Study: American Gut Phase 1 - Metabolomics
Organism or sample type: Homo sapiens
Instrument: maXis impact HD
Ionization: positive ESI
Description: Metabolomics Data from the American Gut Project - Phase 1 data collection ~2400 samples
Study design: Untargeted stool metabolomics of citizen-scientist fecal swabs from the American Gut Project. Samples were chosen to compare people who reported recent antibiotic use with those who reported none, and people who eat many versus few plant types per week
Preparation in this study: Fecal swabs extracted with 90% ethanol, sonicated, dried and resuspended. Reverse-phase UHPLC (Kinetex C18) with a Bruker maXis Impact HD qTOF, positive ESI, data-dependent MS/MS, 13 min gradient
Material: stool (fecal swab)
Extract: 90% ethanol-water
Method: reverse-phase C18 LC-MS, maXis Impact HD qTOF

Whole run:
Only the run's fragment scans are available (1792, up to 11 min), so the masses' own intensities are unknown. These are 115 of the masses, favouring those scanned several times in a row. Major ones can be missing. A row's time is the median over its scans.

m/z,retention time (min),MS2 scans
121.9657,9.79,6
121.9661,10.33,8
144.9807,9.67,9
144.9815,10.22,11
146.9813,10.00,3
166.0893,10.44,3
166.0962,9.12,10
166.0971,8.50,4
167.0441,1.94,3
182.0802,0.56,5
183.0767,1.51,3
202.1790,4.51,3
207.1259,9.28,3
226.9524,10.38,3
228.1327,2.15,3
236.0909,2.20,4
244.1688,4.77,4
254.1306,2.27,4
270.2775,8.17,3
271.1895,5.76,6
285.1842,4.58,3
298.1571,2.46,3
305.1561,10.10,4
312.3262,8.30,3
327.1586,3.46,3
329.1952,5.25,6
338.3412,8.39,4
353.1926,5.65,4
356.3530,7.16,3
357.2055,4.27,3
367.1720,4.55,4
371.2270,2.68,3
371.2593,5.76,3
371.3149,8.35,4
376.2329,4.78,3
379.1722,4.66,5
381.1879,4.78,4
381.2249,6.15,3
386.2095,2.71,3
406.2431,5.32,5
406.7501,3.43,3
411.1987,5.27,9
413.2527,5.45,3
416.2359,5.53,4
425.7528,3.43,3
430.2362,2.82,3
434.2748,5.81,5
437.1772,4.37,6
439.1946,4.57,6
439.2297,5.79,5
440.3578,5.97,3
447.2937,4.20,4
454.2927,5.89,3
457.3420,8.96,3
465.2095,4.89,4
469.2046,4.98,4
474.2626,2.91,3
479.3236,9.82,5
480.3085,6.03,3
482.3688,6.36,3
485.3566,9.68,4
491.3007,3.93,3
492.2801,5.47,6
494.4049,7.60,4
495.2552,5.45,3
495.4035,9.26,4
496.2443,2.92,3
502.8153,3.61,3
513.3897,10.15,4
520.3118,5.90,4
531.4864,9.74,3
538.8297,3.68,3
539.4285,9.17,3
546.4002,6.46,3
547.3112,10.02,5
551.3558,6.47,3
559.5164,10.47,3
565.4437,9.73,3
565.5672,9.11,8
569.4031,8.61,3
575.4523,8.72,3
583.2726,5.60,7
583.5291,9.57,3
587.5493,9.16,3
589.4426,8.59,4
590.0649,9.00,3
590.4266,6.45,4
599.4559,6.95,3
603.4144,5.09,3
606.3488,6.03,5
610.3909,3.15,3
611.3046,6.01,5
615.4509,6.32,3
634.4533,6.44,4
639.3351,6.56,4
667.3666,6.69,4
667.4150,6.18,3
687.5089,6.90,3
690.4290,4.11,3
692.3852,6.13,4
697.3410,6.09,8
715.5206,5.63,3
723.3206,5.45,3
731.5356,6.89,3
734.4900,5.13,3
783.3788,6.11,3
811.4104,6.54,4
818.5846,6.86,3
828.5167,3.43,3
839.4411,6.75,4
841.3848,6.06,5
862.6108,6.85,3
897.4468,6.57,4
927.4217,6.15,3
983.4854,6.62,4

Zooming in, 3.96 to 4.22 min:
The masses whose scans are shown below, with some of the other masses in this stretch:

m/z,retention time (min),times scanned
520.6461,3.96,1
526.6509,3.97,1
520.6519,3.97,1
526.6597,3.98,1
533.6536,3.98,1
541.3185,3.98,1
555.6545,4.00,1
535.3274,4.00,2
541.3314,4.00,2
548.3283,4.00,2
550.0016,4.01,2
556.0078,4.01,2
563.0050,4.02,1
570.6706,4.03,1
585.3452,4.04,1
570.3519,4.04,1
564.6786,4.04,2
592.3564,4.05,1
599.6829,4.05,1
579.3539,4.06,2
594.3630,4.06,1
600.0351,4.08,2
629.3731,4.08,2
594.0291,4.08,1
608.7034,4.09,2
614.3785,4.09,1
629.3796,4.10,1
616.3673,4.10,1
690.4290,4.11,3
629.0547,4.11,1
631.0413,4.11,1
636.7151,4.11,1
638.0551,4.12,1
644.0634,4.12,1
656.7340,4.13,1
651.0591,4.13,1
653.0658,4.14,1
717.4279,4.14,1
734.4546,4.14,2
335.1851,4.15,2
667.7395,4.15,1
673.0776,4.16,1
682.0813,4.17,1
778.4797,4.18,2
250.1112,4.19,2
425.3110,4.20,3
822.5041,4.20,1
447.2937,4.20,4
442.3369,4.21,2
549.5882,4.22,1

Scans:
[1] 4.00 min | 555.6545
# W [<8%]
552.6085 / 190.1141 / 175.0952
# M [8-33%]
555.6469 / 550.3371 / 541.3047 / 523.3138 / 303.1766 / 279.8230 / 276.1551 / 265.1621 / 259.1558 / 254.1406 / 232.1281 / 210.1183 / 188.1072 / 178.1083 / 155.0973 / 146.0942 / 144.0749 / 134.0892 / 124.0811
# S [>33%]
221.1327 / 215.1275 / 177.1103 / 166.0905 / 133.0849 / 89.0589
By mass alone: 89.0589 C4H9O2+. Formula: undetermined. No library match.

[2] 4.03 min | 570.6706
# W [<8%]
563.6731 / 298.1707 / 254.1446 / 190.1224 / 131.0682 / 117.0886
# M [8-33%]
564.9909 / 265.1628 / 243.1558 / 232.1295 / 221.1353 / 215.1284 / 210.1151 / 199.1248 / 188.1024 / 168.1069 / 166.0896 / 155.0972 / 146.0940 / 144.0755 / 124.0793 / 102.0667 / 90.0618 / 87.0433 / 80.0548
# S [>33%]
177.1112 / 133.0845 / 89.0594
By mass alone: 144.0755 C5H10N3O2+, 89.0594 C4H9O2+, 87.0433 C4H7O2+. Formula: undetermined. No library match.

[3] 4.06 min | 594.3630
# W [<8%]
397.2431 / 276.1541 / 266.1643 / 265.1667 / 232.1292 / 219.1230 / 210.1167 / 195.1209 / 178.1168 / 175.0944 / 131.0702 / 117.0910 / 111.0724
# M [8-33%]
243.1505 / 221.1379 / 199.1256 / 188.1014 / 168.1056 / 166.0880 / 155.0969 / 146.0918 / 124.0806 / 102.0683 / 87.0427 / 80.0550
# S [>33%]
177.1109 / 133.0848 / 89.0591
By mass alone: 117.0910 C6H13O2+, 89.0591 C4H9O2+, 87.0427 C4H7O2+. Formula: undetermined. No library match.

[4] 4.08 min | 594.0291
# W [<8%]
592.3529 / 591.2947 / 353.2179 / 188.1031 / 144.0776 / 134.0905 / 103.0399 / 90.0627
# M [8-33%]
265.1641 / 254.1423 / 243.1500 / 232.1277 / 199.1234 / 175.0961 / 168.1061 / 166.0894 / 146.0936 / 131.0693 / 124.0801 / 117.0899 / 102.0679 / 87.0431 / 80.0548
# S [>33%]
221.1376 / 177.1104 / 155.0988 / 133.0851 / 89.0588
By mass alone: 89.0588 C4H9O2+, 87.0431 C4H7O2+. Formula: undetermined. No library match.

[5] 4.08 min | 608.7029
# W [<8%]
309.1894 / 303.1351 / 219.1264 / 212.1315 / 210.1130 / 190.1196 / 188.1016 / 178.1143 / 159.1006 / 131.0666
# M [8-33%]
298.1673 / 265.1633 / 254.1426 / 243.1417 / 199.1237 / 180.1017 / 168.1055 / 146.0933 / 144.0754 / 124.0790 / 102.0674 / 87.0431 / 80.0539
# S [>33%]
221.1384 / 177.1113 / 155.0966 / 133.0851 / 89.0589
By mass alone: 144.0754 C5H10N3O2+, 89.0589 C4H9O2+, 87.0431 C4H7O2+. Formula: undetermined. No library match.

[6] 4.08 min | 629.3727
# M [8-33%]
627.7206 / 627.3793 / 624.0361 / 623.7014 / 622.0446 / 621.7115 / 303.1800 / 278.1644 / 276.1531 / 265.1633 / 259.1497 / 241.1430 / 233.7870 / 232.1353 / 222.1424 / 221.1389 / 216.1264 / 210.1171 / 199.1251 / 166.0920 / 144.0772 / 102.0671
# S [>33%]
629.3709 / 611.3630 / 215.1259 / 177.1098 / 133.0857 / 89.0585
Tentative composition C29H57O14+. This scan alone may not settle the call.

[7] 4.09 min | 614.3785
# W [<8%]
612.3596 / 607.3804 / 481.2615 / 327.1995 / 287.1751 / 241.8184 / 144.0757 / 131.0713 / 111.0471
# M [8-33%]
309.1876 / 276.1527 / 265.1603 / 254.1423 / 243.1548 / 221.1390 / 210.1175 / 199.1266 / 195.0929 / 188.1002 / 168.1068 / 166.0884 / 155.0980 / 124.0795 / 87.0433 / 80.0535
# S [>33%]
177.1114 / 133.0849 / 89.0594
By mass alone: 144.0757 C5H10N3O2+, 89.0594 C4H9O2+, 87.0433 C4H7O2+. Formula: undetermined. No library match.

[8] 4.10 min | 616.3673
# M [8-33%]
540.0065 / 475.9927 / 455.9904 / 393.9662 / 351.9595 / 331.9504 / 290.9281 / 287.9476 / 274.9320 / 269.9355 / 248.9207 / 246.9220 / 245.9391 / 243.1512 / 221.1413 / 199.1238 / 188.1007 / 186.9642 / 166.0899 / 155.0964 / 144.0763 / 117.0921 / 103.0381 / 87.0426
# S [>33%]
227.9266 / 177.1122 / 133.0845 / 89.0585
Tentative composition C26H54N3O13+. This scan alone may not settle the call.

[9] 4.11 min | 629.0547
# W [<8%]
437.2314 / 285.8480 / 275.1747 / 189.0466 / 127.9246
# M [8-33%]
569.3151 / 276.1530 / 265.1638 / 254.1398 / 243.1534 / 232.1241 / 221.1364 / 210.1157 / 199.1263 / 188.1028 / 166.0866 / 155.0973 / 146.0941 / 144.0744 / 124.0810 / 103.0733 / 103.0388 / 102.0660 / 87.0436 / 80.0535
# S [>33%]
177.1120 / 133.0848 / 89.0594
By mass alone: 103.0388 C4H7O3+, 89.0594 C4H9O2+, 87.0436 C4H7O2+. Formula: undetermined. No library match.

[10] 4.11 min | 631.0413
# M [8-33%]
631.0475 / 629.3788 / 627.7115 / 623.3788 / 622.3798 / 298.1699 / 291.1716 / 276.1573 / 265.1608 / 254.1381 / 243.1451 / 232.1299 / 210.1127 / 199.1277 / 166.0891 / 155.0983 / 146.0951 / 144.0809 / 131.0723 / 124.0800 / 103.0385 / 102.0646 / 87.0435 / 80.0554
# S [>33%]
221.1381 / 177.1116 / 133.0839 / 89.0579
By mass alone: 146.0951 C10H12N+, 144.0809 C10H10N+, 103.0385 C4H7O3+, 87.0435 C4H7O2+. Formula: undetermined. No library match.

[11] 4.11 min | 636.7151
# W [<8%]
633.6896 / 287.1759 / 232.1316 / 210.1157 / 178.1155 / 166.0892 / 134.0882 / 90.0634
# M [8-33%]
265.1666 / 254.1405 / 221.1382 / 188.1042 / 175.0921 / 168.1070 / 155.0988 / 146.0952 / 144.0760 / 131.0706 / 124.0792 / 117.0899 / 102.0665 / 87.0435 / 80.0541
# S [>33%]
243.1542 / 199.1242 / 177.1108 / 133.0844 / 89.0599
By mass alone: 146.0952 C10H12N+, 89.0599 C4H9O2+, 87.0435 C4H7O2+. Formula: undetermined. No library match.

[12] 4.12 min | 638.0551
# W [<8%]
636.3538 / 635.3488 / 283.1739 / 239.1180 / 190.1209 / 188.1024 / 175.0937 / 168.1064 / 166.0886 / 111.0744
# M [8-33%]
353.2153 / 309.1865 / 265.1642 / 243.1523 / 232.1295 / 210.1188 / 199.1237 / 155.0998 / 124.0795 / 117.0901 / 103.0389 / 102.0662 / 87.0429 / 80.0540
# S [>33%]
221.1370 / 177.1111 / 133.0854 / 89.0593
By mass alone: 133.0854 C6H13O3+, 103.0389 C4H7O3+, 89.0593 C4H9O2+, 87.0429 C4H7O2+. Formula: undetermined. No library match.

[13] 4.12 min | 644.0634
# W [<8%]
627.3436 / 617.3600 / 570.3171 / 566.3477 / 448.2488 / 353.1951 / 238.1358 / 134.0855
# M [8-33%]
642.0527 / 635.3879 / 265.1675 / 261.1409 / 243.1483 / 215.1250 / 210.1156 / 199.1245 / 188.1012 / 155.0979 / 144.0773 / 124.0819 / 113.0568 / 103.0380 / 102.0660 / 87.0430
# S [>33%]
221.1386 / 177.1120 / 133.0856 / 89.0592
By mass alone: 133.0856 C6H13O3+, 103.0380 C4H7O3+, 89.0592 C4H9O2+, 87.0430 C4H7O2+. Formula: undetermined. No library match.

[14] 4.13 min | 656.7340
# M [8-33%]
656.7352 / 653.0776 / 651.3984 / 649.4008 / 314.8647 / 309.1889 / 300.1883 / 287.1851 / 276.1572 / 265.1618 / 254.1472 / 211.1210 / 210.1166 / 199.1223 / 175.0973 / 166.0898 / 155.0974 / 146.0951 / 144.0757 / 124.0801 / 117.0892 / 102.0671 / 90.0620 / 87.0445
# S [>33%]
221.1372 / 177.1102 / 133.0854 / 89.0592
By mass alone: 146.0951 C10H12N+, 144.0757 C5H10N3O2+, 133.0854 C6H13O3+, 89.0592 C4H9O2+, 87.0445 C4H7O2+. Formula: undetermined. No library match.

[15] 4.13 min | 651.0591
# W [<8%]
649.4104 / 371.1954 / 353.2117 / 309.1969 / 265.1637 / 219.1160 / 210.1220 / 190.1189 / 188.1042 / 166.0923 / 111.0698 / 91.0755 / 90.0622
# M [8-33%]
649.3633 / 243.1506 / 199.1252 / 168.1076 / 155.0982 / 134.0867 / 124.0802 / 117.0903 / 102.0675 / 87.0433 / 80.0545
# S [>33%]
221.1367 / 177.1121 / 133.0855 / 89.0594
By mass alone: 133.0855 C6H13O3+, 91.0755 C4H11O2+, 89.0594 C4H9O2+, 87.0433 C4H7O2+. Formula: undetermined. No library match.

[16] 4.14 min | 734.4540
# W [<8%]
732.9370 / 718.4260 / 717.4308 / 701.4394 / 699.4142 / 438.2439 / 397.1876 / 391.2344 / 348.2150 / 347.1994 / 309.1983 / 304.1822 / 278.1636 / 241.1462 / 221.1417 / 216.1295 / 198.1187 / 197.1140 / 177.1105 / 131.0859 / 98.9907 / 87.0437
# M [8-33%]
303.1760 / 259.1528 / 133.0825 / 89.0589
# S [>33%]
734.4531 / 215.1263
Ion C33H68NO16+, likely [M+NH4]+ of C33H64O16; structure open.
Peaks:
87.0437 C4H7O2+
89.0589 C4H9O2+
215.1263 C11H19O4+
259.1528 C13H23O5+
347.1994 C24H27O2+
348.2150 C20H30NO4+
699.4142 C33H63O15+ (H2O + NH3 lost)
734.4531 C33H68NO16+ (precursor)

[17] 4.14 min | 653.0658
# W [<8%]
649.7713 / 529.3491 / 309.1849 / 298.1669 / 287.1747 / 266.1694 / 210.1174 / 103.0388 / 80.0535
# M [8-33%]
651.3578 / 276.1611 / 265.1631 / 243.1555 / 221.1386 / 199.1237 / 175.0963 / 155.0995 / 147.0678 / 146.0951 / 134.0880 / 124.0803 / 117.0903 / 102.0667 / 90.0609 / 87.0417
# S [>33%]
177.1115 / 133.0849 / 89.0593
By mass alone: 146.0951 C10H12N+, 103.0388 C4H7O3+, 89.0593 C4H9O2+. Formula: undetermined. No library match.

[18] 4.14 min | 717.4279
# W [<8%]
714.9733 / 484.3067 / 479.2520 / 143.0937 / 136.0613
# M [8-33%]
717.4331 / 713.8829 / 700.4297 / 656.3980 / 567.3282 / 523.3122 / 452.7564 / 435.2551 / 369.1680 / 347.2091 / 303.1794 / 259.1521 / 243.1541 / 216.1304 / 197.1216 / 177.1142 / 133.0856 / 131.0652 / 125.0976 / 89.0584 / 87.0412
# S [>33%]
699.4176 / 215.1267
Elutes with scan 16, and the two masses fit one molecule, C33H64O16, as [M+NH4]+ there and [M+H]+ here. The ion is then C33H65O16+.
Peaks:
89.0584 C4H9O2+
133.0856 C6H13O3+
215.1267 C11H19O4+
259.1521 C13H23O5+
303.1794 C15H27O6+
369.1680 C22H25O5+
435.2551 C21H39O9+
Chance of each structure for C33H64O16 [M+H]+:
O=C(O)CCCCCCCC(=O)OCCOCCOCCOCCOCCOCCOCCOCCOCCOCCOCCOCCO (in silico): 0.19
not listed: 0.81

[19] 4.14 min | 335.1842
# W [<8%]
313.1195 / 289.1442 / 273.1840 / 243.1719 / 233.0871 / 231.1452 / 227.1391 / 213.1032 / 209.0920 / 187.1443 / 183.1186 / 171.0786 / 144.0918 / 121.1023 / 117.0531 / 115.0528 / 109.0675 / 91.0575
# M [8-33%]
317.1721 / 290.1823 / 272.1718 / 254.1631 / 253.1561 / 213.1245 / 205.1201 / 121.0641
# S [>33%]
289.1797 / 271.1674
Ion C19H27O5+, likely [M+H]+ of C19H26O5; structure open.
Peaks:
115.0528 C9H7+
121.0641 C8H9O+
171.0786 C12H11O+
205.1201 C13H17O2+
243.1719 C17H23O+ (C2H4O4 lost)
253.1561 C18H21O+
271.1674 C18H23O2+ (CH2O2 + H2O lost)
289.1797 C18H25O3+ (CH2O2 lost)
317.1721 C19H25O4+ (H2O lost)

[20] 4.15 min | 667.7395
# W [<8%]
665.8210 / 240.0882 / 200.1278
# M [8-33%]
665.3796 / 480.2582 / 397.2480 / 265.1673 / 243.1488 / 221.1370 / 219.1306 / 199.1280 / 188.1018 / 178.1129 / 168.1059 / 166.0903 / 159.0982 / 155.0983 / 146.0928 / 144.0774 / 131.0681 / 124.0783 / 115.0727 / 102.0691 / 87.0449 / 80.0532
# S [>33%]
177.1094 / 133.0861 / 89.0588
By mass alone: 133.0861 C6H13O3+, 89.0588 C4H9O2+. Formula: undetermined. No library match.

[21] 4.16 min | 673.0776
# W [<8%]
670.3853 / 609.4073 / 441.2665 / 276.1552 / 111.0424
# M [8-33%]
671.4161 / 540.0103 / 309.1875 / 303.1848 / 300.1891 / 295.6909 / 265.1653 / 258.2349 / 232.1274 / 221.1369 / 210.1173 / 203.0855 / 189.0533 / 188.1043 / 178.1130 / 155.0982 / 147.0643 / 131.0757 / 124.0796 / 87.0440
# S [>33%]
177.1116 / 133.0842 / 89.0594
By mass alone: 89.0594 C4H9O2+, 87.0440 C4H7O2+. Formula: undetermined. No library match.

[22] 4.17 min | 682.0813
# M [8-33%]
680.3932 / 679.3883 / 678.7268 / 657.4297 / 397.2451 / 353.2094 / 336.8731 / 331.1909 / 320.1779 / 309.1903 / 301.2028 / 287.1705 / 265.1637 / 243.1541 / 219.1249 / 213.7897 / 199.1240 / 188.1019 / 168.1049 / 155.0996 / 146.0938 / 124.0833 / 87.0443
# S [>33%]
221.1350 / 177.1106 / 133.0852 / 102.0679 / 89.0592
By mass alone: 89.0592 C4H9O2+, 87.0443 C4H7O2+. Formula: undetermined. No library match.

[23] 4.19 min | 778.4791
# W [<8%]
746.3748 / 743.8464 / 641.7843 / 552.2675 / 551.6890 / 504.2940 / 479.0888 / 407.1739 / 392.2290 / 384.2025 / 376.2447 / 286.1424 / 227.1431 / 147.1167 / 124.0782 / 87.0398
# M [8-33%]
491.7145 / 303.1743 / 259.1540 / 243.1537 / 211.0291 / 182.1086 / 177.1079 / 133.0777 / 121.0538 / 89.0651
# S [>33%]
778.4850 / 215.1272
By mass alone: 147.1167 C11H15+. Formula: undetermined. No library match.

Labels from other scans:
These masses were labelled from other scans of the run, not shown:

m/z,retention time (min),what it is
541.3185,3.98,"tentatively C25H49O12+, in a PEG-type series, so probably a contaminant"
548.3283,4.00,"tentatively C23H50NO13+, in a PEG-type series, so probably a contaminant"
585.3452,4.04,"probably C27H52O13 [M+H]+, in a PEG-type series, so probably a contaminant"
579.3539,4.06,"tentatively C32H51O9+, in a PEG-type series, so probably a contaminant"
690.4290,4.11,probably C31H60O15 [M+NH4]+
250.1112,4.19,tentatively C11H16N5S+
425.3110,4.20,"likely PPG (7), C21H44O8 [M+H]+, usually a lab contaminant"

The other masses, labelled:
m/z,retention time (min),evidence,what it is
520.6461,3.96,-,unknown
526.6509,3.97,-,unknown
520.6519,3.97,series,"probably an ethoxylated polymer, one of a series 44.026 Da apart in neutral mass"
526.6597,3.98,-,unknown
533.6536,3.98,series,"probably an ethoxylated polymer, one of a series 44.026 Da apart in neutral mass"
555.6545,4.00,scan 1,unknown
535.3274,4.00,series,"probably an ethoxylated polymer, one of a series 44.026 Da apart in neutral mass"
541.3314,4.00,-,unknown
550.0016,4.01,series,"probably an ethoxylated polymer, one of a series 44.026 Da apart in neutral mass"
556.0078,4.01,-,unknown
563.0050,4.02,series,"probably an ethoxylated polymer, one of a series 44.026 Da apart in neutral mass"
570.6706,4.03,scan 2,unknown
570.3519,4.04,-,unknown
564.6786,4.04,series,"probably an ethoxylated polymer, one of a series 44.026 Da apart in neutral mass"
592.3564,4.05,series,"probably an ethoxylated polymer, one of a series 44.026 Da apart in neutral mass"
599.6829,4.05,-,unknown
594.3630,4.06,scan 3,unknown
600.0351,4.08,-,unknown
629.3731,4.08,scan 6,"tentatively C29H57O14+, in a PEG-type series, so probably a contaminant"
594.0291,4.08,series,"probably an ethoxylated polymer, one of a series 44.026 Da apart in neutral mass"
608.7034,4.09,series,"probably an ethoxylated polymer, one of a series 44.026 Da apart in neutral mass"
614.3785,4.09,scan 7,unknown
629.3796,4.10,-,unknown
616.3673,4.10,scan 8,tentatively C26H54N3O13+
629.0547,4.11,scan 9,unknown
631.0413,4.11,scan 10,unknown
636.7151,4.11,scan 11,unknown
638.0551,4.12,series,"probably an ethoxylated polymer, one of a series 44.026 Da apart in neutral mass"
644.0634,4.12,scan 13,unknown
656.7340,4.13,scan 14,unknown
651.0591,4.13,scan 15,unknown
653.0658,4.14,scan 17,unknown
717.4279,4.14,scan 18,"probably C33H64O16 [M+H]+, in a PEG-type series, so probably a contaminant"
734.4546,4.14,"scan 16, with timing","probably [M+NH4]+ of the molecule that gives 717.4279 (C33H64O16), in a PEG-type series, so probably a contaminant"
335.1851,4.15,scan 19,probably C19H26O5 [M+H]+
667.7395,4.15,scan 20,unknown
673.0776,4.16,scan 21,unknown
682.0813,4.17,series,"probably an ethoxylated polymer, one of a series 44.026 Da apart in neutral mass"
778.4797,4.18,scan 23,unknown
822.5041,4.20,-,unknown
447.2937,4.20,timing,"probably [M+Na]+ of the molecule that gives 425.3110 (likely PPG (7)), usually a lab contaminant"
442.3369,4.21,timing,"probably [M+NH4]+ of the molecule that gives 425.3110 (likely PPG (7)), usually a lab contaminant"
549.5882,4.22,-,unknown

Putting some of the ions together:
- At 4.14 min, 2 masses probably come from one molecule, C33H64O16, in a PEG-type series, so probably a contaminant: 717.4279 [M+H]+ and 734.4546 [M+NH4]+.
- At 4.20 min, 3 masses probably come from one molecule, likely PPG (7) (C21H44O8), usually a lab contaminant: 425.3110 [M+H]+, 447.2937 [M+Na]+ and 442.3369 [M+NH4]+.